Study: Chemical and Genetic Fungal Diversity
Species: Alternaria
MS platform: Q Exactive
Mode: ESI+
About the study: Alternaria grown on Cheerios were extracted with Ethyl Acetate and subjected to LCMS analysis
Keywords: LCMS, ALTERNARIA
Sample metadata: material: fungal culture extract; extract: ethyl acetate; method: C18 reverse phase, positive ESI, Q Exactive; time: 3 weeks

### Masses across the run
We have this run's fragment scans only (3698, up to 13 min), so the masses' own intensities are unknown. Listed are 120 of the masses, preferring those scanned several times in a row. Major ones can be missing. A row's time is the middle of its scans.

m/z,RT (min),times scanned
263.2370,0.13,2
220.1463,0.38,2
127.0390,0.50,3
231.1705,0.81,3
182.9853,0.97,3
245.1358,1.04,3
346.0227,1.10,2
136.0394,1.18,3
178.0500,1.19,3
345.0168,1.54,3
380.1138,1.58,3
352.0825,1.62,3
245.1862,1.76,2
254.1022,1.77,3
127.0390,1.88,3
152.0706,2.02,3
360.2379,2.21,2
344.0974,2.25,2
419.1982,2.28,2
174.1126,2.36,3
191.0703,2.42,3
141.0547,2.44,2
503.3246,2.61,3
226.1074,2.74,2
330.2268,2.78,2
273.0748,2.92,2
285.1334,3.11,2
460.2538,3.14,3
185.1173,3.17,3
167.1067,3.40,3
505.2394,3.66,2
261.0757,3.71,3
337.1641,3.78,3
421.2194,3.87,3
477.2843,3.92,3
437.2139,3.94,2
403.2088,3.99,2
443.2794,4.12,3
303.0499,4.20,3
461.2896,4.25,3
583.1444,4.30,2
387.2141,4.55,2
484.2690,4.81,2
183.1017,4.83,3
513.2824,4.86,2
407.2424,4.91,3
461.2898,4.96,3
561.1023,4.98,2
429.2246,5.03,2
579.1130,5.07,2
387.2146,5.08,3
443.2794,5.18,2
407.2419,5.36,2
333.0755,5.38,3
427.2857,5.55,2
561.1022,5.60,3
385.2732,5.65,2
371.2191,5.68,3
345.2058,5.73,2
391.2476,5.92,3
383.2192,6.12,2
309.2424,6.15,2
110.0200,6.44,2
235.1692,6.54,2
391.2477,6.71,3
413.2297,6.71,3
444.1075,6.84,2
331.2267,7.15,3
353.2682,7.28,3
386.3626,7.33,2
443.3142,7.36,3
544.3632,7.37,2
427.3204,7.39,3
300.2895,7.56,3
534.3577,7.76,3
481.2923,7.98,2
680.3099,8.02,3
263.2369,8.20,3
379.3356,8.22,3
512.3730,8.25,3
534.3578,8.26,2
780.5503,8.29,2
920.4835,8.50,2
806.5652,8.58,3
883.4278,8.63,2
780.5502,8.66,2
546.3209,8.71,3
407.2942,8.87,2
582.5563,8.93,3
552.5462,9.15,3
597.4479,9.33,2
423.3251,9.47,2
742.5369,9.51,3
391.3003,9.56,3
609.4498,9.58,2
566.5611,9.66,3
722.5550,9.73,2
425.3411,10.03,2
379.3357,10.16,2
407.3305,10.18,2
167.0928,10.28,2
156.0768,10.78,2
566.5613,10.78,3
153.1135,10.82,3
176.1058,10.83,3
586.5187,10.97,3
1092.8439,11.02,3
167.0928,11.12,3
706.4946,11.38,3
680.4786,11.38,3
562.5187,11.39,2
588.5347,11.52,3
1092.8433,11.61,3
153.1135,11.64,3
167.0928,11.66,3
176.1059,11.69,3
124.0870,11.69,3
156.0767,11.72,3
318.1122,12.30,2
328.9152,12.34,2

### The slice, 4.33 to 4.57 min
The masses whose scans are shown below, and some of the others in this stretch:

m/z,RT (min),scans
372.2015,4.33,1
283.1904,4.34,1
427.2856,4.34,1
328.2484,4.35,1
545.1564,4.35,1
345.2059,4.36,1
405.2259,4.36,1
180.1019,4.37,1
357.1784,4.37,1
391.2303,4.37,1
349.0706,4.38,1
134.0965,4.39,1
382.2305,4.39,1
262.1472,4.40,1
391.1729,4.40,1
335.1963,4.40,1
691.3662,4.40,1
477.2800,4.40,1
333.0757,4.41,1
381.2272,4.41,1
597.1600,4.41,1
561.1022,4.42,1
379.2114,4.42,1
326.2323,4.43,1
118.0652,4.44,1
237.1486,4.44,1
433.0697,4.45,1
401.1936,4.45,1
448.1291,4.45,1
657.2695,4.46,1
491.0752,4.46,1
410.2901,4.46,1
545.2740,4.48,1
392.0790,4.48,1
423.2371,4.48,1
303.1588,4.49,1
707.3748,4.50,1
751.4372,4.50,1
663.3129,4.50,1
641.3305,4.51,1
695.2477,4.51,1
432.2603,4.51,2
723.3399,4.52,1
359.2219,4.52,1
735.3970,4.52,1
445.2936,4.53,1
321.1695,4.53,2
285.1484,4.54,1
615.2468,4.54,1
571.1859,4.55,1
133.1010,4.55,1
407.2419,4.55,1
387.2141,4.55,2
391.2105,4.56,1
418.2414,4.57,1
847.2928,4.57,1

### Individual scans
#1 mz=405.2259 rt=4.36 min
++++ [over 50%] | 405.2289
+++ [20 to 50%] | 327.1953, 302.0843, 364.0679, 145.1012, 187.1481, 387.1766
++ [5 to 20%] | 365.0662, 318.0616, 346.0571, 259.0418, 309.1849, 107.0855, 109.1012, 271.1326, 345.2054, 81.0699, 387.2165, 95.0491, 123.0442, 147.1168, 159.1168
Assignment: Likely formula C23H32O6 ([M+H]+, ion C23H33O6+). A better scan would help confirm this. (p = 0.79).
Peak assignments: 81.0699 C6H9+; 95.0491 C6H7O+; 107.0855 C8H11+; 109.1012 C8H13+; 123.0442 C7H7O2+; 145.1012 C11H13+; 147.1168 C11H15+; 159.1168 C12H15+; 187.1481 C14H19+; 271.1326 C17H19O3+; 309.1849 C21H25O2+; 327.1953 C21H27O3+; 345.2054 C21H29O4+; 387.2165 C23H31O5+; 405.2289 C23H33O6+ precursor

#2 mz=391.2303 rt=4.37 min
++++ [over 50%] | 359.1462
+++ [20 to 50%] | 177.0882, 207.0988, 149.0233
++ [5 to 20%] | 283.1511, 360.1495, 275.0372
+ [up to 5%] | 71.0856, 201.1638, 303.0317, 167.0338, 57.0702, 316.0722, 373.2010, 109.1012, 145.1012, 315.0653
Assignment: Best ion formula, uncertain: C15H31N6O6+.

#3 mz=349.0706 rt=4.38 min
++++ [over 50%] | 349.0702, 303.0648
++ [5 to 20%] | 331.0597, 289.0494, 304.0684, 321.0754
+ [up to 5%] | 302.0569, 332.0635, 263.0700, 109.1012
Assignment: Likely formula C20H12O6 ([M+H]+, ion C20H13O6+). (p = 0.86).
Peak assignments: 303.0648 C19H11O4+; 321.0754 C19H13O5+; 331.0597 C20H11O5+; 349.0702 C20H13O6+ precursor
Candidates for C20H12O6 [M+H]+, with the chance of each: O=c1ccc2c3c4c(c(O)cc3c3ccc(O)c1c3-2)C(O)C1OC1C=4O: 0.18; Daldinone B, O=C1C(O)c2c(O)cc3c(c2C2OC12)-c1ccc(O)c2c(O)ccc-3c12: 0.04; Altertoxin III, O=C1c2c(O)ccc3c2C(c2ccc(O)c4c2C3C2OC2C4=O)C2OC12: 0.04; O=C1c2c(O)ccc3c2C(C2OC12)C1c2c-3ccc(O)c2C(=O)C2OC21 (in silico): 0.04; something else: 0.70

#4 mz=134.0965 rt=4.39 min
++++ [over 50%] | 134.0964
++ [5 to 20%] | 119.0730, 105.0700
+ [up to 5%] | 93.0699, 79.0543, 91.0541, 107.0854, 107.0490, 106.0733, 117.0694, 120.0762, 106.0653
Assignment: Ion formula C9H12N+; adduct and structure open. May be an in-source fragment. (p = 1.00).
Peak assignments: 79.0543 C6H7+; 91.0541 C7H7+; 93.0699 C7H9+; 105.0700 C8H9+; 106.0653 C7H8N+; 107.0854 C8H11+; 117.0694 C9H9+; 119.0730 C8H9N+•; 134.0964 C9H12N+ precursor

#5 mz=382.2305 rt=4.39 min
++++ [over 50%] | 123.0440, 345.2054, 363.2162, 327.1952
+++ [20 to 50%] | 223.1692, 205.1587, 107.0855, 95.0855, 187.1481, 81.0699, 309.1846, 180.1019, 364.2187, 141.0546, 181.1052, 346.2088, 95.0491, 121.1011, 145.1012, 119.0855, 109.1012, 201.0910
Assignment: Ion formula C21H33O6+; adduct and structure open. The selected precursor is its M+1 isotope peak. (p = 0.90)

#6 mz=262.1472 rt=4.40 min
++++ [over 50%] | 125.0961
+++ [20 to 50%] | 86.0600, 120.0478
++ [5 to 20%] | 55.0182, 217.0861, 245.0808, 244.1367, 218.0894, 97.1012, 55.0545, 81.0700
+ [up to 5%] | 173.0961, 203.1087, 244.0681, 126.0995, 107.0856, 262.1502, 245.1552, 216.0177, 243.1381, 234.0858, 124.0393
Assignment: Likely formula C12H23NO3S ([M+H]+, ion C12H24NO3S+). (p = 0.98). Likely class: Fatty Acyls.
Peak assignments: 55.0182 C3H3O+; 55.0545 C4H7+; 81.0700 C6H9+; 86.0600 C4H8NO+; 97.1012 C7H13+; 107.0856 C8H11+; 120.0478 C4H10NOS+; 125.0961 C8H13O+; 244.1367 C12H22NO2S+; 262.1502 C12H24NO3S+ precursor

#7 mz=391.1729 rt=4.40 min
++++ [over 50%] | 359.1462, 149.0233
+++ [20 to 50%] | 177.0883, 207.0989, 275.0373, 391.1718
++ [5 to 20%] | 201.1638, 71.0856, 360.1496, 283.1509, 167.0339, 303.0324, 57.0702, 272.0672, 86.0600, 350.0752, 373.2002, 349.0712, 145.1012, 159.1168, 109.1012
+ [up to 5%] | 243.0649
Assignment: Likely formula C19H28O7 ([M+Na]+, ion C19H28NaO7+). (p = 0.90).
Peak assignments: 57.0702 C4H9+; 71.0856 C5H11+; 109.1012 C8H13+; 145.1012 C11H13+; 149.0233 C8H5O3+; 159.1168 C12H15+; 167.0339 C8H7O4+; 177.0883 C9H14NaO2+; 201.1638 C15H21+; 207.0989 C10H16NaO3+; 283.1509 C13H24NaO5+; 359.1462 C18H24NaO6+; 391.1718 C19H28NaO7+ precursor

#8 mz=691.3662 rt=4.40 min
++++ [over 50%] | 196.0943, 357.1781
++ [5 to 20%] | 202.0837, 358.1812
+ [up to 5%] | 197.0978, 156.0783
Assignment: Best ion formula, uncertain: C36H52N4NaO8+. (p = 0.67). Likely class: Carboxylic acids and derivatives.
Peak assignments: 196.0943 C8H15NNaO3+; 202.0837 C10H13NNaO2+; 357.1781 C18H26N2NaO4+

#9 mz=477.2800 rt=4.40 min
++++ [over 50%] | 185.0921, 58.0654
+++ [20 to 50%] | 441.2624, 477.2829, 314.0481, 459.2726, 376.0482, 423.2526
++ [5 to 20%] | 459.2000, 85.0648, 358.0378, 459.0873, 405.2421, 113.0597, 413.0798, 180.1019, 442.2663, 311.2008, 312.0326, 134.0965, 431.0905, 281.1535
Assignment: By mass alone: 134.0965 C9H12N+, 113.0597 C6H9O2+, 85.0648 C5H9O+, 58.0654 C3H8N+. Formula: undetermined. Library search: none.

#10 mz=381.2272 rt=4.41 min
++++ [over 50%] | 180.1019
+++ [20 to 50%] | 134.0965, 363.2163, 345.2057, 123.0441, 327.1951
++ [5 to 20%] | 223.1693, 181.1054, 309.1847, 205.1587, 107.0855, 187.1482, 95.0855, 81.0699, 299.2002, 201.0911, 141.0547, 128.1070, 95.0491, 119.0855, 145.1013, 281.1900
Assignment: Likely formula C21H32O6 ([M+H]+, ion C21H33O6+). (p = 0.96).
Peak assignments: 81.0699 C6H9+; 95.0491 C6H7O+; 95.0855 C7H11+; 107.0855 C8H11+; 119.0855 C9H11+; 123.0441 C7H7O2+; 141.0547 C7H9O3+; 145.1013 C11H13+; 187.1482 C14H19+; 201.0911 C13H13O2+; 205.1587 C14H21O+; 223.1693 C14H23O2+; 281.1900 C20H25O+; 299.2002 C20H27O2+; 309.1847 C21H25O2+; 327.1951 C21H27O3+; 345.2057 C21H29O4+; 363.2163 C21H31O5+

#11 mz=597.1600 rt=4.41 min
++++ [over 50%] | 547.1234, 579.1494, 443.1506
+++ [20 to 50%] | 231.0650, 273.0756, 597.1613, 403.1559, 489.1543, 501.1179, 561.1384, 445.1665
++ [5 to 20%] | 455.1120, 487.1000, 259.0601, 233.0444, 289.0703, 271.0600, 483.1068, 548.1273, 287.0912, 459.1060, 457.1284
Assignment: Likely formula C30H28O13 ([M+H]+, ion C30H29O13+). (p = 0.92).
Peak assignments: 231.0650 C13H11O4+; 233.0444 C12H9O5+; 259.0601 C14H11O5+; 271.0600 C15H11O5+; 273.0756 C15H13O5+; 287.0912 C16H15O5+; 289.0703 C15H13O6+; 455.1120 C27H19O7+; 457.1284 C27H21O7+; 459.1060 C26H19O8+; 483.1068 C28H19O8+; 489.1543 C28H25O8+; 501.1179 C28H21O9+; 547.1234 C29H23O11+; 561.1384 C30H25O11+; 579.1494 C30H27O12+; 597.1613 C30H29O13+ precursor

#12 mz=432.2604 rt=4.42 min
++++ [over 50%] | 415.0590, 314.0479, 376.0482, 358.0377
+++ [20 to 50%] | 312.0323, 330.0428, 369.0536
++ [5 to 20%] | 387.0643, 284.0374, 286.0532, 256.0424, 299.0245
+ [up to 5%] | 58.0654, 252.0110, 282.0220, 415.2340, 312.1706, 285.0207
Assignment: Ion formula C22H34N5O4+; adduct and structure open. A better scan would help confirm this. Some main peaks are unassigned, so the spectrum may be mixed.

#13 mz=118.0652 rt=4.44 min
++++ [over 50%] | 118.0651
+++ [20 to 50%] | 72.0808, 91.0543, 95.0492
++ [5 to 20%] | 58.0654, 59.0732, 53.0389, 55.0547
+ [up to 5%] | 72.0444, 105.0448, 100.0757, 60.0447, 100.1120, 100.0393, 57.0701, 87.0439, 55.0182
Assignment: Best ion formula, uncertain: C8H8N+.

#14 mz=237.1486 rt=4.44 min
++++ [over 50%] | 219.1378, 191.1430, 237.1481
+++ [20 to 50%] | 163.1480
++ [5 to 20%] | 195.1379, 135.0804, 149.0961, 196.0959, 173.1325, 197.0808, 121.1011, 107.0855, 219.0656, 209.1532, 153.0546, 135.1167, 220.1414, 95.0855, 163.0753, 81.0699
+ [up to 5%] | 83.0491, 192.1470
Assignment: Ion formula C14H21O3+; adduct and structure open. (p = 1.00).
Peak assignments: 81.0699 C6H9+; 83.0491 C5H7O+; 95.0855 C7H11+; 107.0855 C8H11+; 135.0804 C9H11O+; 135.1167 C10H15+; 149.0961 C10H13O+; 153.0546 C8H9O3+; 163.0753 C10H11O2+; 163.1480 C12H19+; 173.1325 C13H17+; 191.1430 C13H19O+; 195.1379 C12H19O2+; 209.1532 C13H21O2+; 219.1378 C14H19O2+; 237.1481 C14H21O3+ precursor

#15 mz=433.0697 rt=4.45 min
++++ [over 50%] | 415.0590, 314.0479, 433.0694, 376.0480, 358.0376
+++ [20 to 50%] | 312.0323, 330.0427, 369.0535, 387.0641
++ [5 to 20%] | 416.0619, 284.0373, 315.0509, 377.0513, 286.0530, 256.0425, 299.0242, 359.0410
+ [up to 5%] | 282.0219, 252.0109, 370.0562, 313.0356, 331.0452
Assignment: Reads as iron adduct ion (FeC18H21N2O7+). (p = 0.57)

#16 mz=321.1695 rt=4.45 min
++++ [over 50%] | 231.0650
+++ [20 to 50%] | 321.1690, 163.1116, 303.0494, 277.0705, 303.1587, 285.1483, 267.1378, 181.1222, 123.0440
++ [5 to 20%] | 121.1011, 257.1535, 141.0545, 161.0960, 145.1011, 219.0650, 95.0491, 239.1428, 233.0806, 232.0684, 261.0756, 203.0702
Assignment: Likely formula C18H24O5 ([M+H]+, ion C18H25O5+). (p = 0.89).
Peak assignments: 95.0491 C6H7O+; 123.0440 C7H7O2+; 141.0545 C7H9O3+; 145.1011 C11H13+; 161.0960 C11H13O+; 163.1116 C11H15O+; 181.1222 C11H17O2+; 203.0702 C12H11O3+; 219.0650 C12H11O4+; 233.0806 C13H13O4+; 239.1428 C17H19O+; 257.1535 C17H21O2+; 267.1378 C18H19O2+; 285.1483 C18H21O3+; 303.1587 C18H23O4+; 321.1690 C18H25O5+ precursor

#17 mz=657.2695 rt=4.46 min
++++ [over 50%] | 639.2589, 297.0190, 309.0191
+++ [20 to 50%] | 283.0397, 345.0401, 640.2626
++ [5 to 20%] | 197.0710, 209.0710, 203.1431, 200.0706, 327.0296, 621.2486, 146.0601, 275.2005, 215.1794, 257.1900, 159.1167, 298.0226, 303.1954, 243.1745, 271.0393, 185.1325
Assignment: Neutral losses: H2O to 639.2589, 2 H2O to 621.2486. By mass alone: 159.1167 C12H15+. Formula: undetermined. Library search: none.

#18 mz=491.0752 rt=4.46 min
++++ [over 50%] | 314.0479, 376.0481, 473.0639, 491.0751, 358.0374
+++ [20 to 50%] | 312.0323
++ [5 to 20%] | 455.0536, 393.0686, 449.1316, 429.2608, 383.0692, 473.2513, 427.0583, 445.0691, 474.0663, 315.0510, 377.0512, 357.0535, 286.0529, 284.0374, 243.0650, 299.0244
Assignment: Neutral losses: H2O to 473.0639, 2 H2O to 455.0536, CH2O2 to 445.0691, CH2O2 + H2O to 427.0583. Tentative formulas, best first: C21H19N2O10S+, score 0.42. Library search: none.

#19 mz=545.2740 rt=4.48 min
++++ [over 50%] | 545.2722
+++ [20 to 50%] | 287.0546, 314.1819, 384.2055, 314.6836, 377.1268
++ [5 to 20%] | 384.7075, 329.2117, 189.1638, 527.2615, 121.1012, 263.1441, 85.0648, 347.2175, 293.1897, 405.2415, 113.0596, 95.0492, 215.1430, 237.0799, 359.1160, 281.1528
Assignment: Best ion formula, uncertain: C30H41O9+. (p = 0.87).
Peak assignments: 85.0648 C5H9O+; 95.0492 C6H7O+; 113.0596 C6H9O2+; 189.1638 C14H21+; 215.1430 C15H19O+; 281.1528 C19H21O2+; 287.0546 C15H11O6+; 293.1897 C21H25O+; 329.2117 C21H29O3+; 405.2415 C27H33O3+; 545.2722 C30H41O9+ precursor

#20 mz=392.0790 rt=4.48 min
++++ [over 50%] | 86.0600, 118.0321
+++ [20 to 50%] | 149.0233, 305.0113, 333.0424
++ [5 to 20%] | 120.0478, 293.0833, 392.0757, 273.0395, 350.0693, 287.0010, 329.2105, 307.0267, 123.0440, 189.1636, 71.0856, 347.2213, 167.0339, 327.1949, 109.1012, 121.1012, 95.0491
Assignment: Likely formula C18H17NO7S ([M+H]+, ion C18H18NO7S+). (p = 0.74).
Peak assignments: 71.0856 C5H11+; 86.0600 C4H8NO+; 95.0491 C6H7O+; 109.1012 C8H13+; 118.0321 C4H8NOS+; 120.0478 C4H10NOS+; 123.0440 C7H7O2+; 149.0233 C8H5O3+; 167.0339 C8H7O4+; 273.0395 C14H9O6+; 293.0833 C15H17O4S+; 305.0113 C14H9O6S+; 307.0267 C14H11O6S+; 333.0424 C16H13O6S+; 350.0693 C16H16NO6S+; 392.0757 C18H18NO7S+ precursor

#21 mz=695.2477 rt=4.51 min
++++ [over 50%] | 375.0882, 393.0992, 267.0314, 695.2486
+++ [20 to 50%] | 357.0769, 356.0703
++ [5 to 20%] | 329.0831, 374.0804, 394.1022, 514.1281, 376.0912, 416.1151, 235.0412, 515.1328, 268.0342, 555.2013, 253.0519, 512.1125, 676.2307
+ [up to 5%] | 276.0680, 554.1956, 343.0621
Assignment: Tentative formulas, best first: C39H36N4NaO7+, score 0.10. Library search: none.

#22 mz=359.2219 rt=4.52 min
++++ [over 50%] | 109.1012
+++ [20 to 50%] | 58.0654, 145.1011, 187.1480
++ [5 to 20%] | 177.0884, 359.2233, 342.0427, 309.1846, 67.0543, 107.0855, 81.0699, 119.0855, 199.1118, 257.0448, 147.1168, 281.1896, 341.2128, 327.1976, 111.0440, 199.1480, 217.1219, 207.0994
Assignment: Ion formula C22H31O4+; adduct and structure open. (p = 1.00).
Peak assignments: 67.0543 C5H7+; 81.0699 C6H9+; 107.0855 C8H11+; 109.1012 C8H13+; 111.0440 C6H7O2+; 119.0855 C9H11+; 145.1011 C11H13+; 147.1168 C11H15+; 187.1480 C14H19+; 199.1118 C14H15O+; 199.1480 C15H19+; 217.1219 C14H17O2+; 281.1896 C20H25O+; 309.1846 C21H25O2+; 359.2233 C22H31O4+ precursor

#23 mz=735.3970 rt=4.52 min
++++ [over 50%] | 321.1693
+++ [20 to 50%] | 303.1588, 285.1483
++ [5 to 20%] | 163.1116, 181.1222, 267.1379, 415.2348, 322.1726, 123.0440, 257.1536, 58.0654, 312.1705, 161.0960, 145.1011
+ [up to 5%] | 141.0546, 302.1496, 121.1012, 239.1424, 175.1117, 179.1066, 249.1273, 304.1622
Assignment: By mass alone: 163.1116 C11H15O+, 145.1011 C11H13+, 123.0440 C7H7O2+, 58.0654 C3H8N+. Formula: undetermined. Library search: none.

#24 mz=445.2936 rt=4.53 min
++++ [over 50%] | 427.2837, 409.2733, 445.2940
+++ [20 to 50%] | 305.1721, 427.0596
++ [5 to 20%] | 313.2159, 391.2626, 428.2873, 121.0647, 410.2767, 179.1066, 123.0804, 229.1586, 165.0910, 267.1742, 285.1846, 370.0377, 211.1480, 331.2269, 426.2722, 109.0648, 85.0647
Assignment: Likely formula C27H40O5 ([M+H]+, ion C27H41O5+). (p = 0.75).
Peak assignments: 85.0647 C5H9O+; 109.0648 C7H9O+; 121.0647 C8H9O+; 123.0804 C8H11O+; 165.0910 C10H13O2+; 179.1066 C11H15O2+; 211.1480 C16H19+; 229.1586 C16H21O+; 267.1742 C19H23O+; 285.1846 C19H25O2+; 313.2159 C21H29O2+; 331.2269 C21H31O3+; 391.2626 C27H35O2+; 409.2733 C27H37O3+; 427.2837 C27H39O4+; 445.2940 C27H41O5+ precursor

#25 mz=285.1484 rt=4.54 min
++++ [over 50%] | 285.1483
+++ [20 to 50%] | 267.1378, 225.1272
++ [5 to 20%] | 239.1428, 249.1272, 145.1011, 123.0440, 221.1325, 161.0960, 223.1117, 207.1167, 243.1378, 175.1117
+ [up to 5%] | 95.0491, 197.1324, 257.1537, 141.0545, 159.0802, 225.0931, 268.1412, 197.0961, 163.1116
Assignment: Ion formula C18H21O3+; adduct and structure open. (p = 1.00).
Peak assignments: 95.0491 C6H7O+; 123.0440 C7H7O2+; 141.0545 C7H9O3+; 145.1011 C11H13+; 159.0802 C11H11O+; 161.0960 C11H13O+; 163.1116 C11H15O+; 175.1117 C12H15O+; 197.0961 C14H13O+; 197.1324 C15H17+; 207.1167 C16H15+; 221.1325 C17H17+; 223.1117 C16H15O+; 225.1272 C16H17O+; 239.1428 C17H19O+; 243.1378 C16H19O2+; 249.1272 C18H17O+; 257.1537 C17H21O2+; 267.1378 C18H19O2+; 285.1483 C18H21O3+ precursor

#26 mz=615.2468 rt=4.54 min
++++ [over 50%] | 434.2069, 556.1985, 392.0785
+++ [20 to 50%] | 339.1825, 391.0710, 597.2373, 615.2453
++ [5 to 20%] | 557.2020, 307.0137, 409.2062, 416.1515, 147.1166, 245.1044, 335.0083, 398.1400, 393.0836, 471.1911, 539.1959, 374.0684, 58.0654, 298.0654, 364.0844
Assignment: Ion C36H34F3N2O4+; neutral C36H33F3N2O4, RDBE 20; structure open.
Peak assignments: 58.0654 C3H8N+; 147.1166 C11H15+; 339.1825 C21H25NO3+•; 416.1515 C28H20N2O2+•; 471.1911 C34H25F2+; 539.1959 C33H26F3N2O2+; 556.1985 C33H27F3N2O3+•; 597.2373 C36H32F3N2O3+; 615.2453 C36H34F3N2O4+ precursor

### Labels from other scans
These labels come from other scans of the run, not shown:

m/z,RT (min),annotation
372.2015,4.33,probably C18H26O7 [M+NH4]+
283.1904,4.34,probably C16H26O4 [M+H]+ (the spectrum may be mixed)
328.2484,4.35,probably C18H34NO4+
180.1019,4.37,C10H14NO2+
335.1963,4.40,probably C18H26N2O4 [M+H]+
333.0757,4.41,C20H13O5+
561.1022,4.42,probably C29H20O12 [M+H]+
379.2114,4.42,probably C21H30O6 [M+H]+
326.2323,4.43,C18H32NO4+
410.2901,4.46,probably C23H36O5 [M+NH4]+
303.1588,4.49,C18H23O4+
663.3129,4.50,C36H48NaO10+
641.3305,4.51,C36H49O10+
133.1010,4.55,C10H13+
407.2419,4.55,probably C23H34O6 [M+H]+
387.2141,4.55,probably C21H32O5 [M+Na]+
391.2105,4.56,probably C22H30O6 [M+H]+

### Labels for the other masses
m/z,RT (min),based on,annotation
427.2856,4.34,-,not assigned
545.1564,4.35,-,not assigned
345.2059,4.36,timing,probably [M+H-2H2O]+ of the molecule that gives 381.2272 (C21H32O6)
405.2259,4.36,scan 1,probably C23H32O6 [M+H]+
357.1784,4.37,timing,probably [M+Na]+ of the molecule that gives 335.1963 (C18H26N2O4)
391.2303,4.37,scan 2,tentatively C15H31N6O6+
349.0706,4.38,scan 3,probably C20H12O6 [M+H]+
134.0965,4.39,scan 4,C9H12N+
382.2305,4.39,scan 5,perhaps an isotope peak of C21H33O6+
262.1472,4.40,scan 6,probably C12H23NO3S [M+H]+
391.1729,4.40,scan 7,probably C19H28O7 [M+Na]+
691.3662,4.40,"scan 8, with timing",probably [2M+Na]+ of the molecule that gives 335.1963 (C18H26N2O4)
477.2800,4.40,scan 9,not assigned
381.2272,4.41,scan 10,probably C21H32O6 [M+H]+
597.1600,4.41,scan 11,probably C30H28O13 [M+H]+
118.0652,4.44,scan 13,tentatively C8H8N+
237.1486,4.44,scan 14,C14H21O3+
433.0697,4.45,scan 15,probably an iron adduct ion
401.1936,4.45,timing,probably [M+Na]+ of the molecule that gives 379.2114 (C21H30O6)
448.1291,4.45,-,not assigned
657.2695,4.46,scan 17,not assigned
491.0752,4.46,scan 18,not assigned
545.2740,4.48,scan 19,tentatively C30H41O9+
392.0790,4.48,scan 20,probably C18H17NO7S [M+H]+
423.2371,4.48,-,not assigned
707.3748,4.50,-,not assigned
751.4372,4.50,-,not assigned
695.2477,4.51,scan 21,not assigned
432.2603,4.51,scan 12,probably C22H34N5O4+ (the spectrum may be mixed)
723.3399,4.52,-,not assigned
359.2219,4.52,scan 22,C22H31O4+
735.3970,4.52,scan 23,not assigned
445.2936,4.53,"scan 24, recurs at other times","probably C27H40O5 [M+H]+ (perhaps background, or a peak's tail)"
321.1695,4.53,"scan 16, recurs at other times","probably C18H24O5 [M+H]+ (perhaps background, or a peak's tail)"
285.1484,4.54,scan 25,C18H21O3+
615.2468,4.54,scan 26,C36H34F3N2O4+
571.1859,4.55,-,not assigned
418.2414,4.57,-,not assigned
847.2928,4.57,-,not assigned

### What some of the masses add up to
- At 4.40 min, 3 masses probably come from one molecule, C18H26N2O4: 335.1963 [M+H]+, 357.1784 [M+Na]+ and 691.3662 [2M+Na]+.
- At 4.41 min, 2 masses probably come from one molecule, C21H32O6: 381.2272 [M+H]+ and 345.2059 [M+H-2H2O]+.
- At 4.42 min, 2 masses probably come from one molecule, C21H30O6: 379.2114 [M+H]+ and 401.1936 [M+Na]+.